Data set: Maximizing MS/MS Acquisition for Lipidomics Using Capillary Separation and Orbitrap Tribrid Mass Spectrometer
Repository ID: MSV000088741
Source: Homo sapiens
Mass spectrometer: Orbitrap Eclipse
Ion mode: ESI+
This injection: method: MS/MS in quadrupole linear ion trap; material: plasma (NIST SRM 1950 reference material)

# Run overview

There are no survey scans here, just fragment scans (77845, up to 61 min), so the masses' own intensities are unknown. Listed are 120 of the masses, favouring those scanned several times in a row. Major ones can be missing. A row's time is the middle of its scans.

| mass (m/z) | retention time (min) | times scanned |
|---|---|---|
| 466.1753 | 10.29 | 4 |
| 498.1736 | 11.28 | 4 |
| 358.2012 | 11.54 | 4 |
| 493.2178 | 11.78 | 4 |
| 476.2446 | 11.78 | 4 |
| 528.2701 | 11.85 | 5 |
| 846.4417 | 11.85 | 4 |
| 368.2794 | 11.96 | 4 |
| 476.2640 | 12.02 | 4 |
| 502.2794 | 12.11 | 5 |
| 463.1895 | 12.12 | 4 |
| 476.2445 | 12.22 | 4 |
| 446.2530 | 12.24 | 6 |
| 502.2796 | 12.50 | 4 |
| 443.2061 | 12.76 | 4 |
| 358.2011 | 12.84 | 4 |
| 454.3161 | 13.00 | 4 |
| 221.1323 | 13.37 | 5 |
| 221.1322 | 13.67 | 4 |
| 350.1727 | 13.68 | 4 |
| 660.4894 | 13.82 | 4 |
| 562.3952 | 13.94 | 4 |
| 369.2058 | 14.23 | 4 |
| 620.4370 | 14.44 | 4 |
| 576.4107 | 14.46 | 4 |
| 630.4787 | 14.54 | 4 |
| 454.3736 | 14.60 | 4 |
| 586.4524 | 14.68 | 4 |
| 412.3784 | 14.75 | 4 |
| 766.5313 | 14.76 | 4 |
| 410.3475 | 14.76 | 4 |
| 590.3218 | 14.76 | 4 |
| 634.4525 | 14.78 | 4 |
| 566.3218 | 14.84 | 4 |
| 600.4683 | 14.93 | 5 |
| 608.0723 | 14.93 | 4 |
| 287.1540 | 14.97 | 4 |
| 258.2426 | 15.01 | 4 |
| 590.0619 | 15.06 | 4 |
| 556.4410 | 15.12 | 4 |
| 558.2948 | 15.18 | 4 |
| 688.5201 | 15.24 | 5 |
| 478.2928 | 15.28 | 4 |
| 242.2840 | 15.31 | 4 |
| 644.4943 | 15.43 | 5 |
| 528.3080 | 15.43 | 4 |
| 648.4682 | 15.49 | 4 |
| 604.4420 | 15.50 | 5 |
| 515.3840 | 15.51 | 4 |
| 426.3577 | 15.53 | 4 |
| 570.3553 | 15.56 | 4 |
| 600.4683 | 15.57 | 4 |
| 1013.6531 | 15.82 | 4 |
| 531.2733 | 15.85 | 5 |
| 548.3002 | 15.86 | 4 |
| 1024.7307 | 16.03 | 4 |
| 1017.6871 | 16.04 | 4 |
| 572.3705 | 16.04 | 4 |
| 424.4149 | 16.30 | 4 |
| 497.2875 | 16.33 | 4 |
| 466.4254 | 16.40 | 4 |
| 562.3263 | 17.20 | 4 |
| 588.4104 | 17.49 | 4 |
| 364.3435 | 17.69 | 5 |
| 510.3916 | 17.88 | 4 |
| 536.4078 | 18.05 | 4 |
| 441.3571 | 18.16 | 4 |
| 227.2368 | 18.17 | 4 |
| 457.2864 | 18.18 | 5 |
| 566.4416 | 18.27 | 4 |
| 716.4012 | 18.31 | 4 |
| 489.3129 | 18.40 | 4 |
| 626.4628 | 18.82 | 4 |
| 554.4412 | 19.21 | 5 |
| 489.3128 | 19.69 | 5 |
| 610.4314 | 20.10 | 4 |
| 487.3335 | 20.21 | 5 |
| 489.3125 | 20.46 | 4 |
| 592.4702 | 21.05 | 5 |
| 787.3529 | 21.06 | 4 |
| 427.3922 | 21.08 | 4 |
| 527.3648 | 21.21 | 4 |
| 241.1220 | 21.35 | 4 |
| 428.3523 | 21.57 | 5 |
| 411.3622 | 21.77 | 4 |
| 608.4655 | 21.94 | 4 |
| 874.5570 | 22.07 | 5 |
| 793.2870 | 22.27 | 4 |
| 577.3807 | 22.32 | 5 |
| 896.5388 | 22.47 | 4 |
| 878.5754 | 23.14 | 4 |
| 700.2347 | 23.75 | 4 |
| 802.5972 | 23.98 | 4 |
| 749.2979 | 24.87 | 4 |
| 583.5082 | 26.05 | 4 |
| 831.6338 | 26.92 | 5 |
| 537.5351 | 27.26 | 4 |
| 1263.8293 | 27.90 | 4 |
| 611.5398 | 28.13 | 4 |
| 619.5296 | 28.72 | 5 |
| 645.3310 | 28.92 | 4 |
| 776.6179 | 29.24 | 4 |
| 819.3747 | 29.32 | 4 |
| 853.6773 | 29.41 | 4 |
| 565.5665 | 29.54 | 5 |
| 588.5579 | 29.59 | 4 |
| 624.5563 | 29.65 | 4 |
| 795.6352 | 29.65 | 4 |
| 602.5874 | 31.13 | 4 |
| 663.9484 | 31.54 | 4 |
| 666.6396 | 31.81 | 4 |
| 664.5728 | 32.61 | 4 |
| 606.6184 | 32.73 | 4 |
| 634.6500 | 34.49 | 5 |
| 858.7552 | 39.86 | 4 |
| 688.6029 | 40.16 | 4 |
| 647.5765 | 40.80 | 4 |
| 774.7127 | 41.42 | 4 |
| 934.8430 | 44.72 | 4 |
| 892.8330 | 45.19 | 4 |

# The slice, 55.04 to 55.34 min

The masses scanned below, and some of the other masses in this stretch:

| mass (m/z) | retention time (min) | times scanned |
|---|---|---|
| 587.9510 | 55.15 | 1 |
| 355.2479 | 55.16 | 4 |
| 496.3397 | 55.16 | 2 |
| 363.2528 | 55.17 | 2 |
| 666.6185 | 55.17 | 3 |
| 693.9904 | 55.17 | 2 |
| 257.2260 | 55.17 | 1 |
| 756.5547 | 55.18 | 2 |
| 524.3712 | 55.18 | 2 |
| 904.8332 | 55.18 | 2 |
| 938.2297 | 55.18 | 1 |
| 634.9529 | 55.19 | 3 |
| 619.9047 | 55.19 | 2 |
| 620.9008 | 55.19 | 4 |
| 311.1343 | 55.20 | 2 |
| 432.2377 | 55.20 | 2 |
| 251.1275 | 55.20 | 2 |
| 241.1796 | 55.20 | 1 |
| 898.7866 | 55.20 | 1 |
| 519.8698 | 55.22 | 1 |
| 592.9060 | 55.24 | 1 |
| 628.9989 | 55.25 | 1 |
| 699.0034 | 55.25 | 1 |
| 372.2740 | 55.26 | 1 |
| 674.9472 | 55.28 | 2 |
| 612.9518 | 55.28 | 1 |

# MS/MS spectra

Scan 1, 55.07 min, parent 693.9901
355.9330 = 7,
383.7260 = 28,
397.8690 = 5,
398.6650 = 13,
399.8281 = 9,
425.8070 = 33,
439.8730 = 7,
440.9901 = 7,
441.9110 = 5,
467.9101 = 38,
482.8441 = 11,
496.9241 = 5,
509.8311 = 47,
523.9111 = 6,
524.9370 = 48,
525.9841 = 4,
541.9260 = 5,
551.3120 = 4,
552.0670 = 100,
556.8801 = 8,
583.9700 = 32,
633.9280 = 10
Likely inorganic or metal-containing ion.

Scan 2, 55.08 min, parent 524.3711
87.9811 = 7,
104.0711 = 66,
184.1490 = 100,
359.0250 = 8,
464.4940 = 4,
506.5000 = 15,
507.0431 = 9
Tentative composition C26H55NO7P+.

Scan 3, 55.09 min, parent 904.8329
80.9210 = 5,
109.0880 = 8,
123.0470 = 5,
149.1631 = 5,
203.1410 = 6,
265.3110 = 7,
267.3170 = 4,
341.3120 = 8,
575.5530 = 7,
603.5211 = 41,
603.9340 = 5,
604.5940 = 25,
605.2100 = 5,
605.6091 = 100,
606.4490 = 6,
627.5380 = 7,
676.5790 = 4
Tentative composition C57H110NO6+.
Fragment ions:
m/z 603.5211 C38H69NO4+•

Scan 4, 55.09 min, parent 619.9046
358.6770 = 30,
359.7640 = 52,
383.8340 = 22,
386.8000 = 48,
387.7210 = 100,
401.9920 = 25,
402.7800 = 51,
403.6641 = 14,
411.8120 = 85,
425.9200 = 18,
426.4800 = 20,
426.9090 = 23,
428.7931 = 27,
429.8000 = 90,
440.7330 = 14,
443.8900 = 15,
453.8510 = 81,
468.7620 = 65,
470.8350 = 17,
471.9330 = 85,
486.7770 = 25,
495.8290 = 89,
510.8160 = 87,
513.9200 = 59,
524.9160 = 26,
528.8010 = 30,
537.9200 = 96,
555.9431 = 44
Likely inorganic or metal-containing ion.

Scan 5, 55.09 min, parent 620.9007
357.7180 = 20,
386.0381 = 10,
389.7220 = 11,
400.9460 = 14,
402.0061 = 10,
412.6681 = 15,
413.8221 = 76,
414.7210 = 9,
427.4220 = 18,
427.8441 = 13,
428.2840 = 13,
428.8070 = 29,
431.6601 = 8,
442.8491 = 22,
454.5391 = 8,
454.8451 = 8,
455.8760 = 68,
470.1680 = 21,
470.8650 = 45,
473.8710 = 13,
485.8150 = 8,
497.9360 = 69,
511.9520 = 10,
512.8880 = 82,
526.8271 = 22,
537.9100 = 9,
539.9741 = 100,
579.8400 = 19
Likely inorganic or metal-containing ion.

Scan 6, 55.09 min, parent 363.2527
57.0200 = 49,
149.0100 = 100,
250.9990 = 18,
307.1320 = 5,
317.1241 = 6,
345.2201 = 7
The ion is C22H35O4+. This scan alone may not settle the call. Much of the strong signal is not assigned to this ion.

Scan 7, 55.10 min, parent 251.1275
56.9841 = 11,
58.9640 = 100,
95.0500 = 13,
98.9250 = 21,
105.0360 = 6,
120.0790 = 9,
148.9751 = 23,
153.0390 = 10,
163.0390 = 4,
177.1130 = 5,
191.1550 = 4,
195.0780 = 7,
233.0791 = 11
Tentative composition C14H19O4+. This scan alone may not settle the call. Much of the strong signal is not assigned to this ion.

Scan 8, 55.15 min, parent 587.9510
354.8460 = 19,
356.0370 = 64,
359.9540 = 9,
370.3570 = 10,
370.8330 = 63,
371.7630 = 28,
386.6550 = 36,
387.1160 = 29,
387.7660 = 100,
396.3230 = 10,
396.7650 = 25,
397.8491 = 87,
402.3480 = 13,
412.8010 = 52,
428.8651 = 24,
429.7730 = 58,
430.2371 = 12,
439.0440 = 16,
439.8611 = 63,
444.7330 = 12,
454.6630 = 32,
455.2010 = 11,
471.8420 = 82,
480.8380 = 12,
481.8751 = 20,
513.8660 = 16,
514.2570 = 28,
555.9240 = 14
Likely inorganic or metal-containing ion.

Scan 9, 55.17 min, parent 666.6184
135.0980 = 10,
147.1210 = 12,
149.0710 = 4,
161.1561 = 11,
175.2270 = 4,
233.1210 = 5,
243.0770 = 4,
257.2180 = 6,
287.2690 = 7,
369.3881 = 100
The ion is C45H80NO2+. This scan alone may not settle the call. Much of the strong signal is not assigned to this ion.

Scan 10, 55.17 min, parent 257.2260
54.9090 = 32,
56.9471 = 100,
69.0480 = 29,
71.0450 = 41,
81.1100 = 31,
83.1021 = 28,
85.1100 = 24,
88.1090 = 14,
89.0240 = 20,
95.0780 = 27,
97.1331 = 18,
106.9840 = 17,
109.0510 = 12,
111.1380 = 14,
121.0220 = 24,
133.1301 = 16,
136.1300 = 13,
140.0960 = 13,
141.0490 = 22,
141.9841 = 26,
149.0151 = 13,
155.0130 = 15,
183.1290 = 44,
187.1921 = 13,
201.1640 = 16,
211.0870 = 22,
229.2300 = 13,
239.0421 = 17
Losses from the precursor: CO to 229.2300, C4H8 to 201.1640.

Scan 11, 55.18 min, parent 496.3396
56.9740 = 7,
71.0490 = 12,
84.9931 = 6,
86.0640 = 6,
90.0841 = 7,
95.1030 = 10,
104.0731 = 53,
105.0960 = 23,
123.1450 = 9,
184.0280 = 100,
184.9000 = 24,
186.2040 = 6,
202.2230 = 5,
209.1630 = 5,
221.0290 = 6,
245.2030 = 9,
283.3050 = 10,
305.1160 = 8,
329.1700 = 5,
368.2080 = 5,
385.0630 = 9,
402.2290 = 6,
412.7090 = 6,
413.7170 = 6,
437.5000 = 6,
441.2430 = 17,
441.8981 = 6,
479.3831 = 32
Tentative composition C24H51NO7P+. Much of the strong signal is not assigned to this ion.

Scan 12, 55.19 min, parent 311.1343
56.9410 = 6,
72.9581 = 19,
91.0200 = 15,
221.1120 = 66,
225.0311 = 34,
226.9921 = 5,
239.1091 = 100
Likely siloxane background ion. This scan alone may not settle the call.

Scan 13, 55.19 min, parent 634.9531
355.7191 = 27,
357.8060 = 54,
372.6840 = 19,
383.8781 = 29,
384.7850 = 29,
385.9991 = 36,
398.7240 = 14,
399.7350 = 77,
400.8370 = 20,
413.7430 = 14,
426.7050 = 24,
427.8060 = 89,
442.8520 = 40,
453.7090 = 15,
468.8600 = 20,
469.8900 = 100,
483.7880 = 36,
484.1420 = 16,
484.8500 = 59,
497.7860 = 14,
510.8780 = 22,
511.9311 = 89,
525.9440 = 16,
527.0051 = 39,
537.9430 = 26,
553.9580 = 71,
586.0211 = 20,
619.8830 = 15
Likely inorganic or metal-containing ion.

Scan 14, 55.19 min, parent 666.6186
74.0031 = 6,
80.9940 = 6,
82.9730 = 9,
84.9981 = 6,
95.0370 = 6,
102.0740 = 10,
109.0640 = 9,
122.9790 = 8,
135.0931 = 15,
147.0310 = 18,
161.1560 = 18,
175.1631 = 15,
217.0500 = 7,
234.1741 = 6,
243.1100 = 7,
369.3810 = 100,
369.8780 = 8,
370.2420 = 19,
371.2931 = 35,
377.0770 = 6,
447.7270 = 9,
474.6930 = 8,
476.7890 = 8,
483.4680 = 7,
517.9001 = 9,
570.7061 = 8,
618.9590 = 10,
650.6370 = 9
The ion is C45H80NO2+. This scan alone may not settle the call. Much of the strong signal is not assigned to this ion.

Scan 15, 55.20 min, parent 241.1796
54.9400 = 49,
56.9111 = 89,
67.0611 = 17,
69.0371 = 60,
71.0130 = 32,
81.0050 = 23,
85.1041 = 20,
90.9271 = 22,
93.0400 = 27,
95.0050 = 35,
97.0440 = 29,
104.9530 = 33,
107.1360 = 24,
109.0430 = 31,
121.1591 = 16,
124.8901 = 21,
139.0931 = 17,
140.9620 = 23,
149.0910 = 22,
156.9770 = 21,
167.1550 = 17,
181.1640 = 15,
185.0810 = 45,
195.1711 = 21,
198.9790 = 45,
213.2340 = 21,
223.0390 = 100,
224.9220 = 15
Tentative composition C14H25O3+. Much of the strong signal is not assigned to this ion.

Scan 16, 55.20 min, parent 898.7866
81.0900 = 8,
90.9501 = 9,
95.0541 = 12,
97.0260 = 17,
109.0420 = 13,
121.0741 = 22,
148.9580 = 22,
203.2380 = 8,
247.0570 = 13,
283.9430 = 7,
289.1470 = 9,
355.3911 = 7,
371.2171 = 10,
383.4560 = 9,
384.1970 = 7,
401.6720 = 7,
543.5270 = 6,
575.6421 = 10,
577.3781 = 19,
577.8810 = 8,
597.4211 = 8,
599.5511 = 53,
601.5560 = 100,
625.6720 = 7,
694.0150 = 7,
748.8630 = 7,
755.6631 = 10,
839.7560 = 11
C57H104NO6+; most likely C57H100O6 as [M+NH4]+. No structure assigned.

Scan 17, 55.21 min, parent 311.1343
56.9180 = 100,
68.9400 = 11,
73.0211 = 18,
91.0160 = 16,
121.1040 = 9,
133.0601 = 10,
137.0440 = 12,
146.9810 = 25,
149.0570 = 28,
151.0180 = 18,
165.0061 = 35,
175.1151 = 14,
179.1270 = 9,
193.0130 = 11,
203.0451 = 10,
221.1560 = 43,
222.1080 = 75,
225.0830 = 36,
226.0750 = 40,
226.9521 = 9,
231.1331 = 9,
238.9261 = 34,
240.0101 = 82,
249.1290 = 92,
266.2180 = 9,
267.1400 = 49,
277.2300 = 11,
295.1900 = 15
Likely siloxane background ion. This scan alone may not settle the call.

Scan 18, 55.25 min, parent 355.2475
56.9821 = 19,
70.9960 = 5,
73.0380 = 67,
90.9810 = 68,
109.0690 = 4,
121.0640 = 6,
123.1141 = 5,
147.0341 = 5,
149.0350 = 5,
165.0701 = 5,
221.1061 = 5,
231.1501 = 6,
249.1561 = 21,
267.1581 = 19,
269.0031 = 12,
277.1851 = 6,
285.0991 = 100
Tentative composition C20H35O5+. This ion alone may not settle the call. Much of the strong signal is not assigned to this ion.

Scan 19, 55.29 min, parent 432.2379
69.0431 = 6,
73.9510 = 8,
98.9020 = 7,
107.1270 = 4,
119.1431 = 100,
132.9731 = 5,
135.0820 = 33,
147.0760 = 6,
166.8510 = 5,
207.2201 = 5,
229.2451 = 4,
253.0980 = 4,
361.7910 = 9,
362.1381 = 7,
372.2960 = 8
Tentative composition C24H34NO6+. This ion alone may not settle the call. Much of the strong signal is not assigned to this ion.

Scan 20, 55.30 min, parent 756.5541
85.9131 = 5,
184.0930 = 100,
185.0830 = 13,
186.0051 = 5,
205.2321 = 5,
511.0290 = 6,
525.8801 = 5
Tentative composition C42H79NO8P+.

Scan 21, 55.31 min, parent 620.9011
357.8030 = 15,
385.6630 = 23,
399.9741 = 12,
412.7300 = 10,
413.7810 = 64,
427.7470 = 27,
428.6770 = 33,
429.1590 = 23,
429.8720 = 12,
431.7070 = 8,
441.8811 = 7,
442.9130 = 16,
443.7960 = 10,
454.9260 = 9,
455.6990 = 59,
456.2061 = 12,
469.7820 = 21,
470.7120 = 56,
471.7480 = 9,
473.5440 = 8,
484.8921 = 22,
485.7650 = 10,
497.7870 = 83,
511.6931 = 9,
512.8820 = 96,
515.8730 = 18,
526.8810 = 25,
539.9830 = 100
Likely inorganic or metal-containing ion.

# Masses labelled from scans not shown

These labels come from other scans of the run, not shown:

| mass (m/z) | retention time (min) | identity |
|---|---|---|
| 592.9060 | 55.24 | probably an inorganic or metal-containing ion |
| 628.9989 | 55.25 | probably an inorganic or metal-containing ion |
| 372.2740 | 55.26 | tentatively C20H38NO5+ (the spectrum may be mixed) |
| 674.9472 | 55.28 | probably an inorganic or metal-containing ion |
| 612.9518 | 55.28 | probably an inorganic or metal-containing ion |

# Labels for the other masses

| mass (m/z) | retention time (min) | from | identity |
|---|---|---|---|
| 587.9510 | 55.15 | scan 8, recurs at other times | probably an inorganic or metal-containing ion (perhaps background, or a peak's tail) |
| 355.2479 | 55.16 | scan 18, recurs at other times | tentatively C20H35O5+ (the spectrum may be mixed) (perhaps background, or a peak's tail) |
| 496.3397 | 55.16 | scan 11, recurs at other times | tentatively C24H51NO7P+ (the spectrum may be mixed) (perhaps background, or a peak's tail) |
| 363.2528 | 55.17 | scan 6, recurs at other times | probably C22H35O4+ (the spectrum may be mixed) (perhaps background, or a peak's tail) |
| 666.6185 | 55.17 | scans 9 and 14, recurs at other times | probably C45H80NO2+ (the spectrum may be mixed) (perhaps background, or a peak's tail) |
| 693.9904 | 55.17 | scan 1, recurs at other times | probably an inorganic or metal-containing ion (perhaps background, or a peak's tail) |
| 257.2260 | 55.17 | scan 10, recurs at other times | unassigned (perhaps background, or a peak's tail) |
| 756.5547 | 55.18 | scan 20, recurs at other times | tentatively C42H79NO8P+ (perhaps background, or a peak's tail) |
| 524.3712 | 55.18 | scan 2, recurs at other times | tentatively C26H55NO7P+ (perhaps background, or a peak's tail) |
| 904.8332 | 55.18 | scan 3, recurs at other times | tentatively C57H110NO6+ (perhaps background, or a peak's tail) |
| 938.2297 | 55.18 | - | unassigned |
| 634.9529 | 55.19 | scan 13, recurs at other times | probably an inorganic or metal-containing ion (perhaps background, or a peak's tail) |
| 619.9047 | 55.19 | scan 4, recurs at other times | probably an inorganic or metal-containing ion (perhaps background, or a peak's tail) |
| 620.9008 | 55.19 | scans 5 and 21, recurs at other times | probably an inorganic or metal-containing ion (perhaps background, or a peak's tail) |
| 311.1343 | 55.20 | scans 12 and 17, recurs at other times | probably a siloxane background ion (perhaps background, or a peak's tail) |
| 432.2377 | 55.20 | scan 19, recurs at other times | tentatively C24H34NO6+ (the spectrum may be mixed) (perhaps background, or a peak's tail) |
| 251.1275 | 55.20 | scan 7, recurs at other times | tentatively C14H19O4+ (the spectrum may be mixed) (perhaps background, or a peak's tail) |
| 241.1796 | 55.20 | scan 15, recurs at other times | tentatively C14H25O3+ (the spectrum may be mixed) (perhaps background, or a peak's tail) |
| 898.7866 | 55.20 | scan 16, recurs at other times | probably C57H100O6 [M+NH4]+ (perhaps background, or a peak's tail) |
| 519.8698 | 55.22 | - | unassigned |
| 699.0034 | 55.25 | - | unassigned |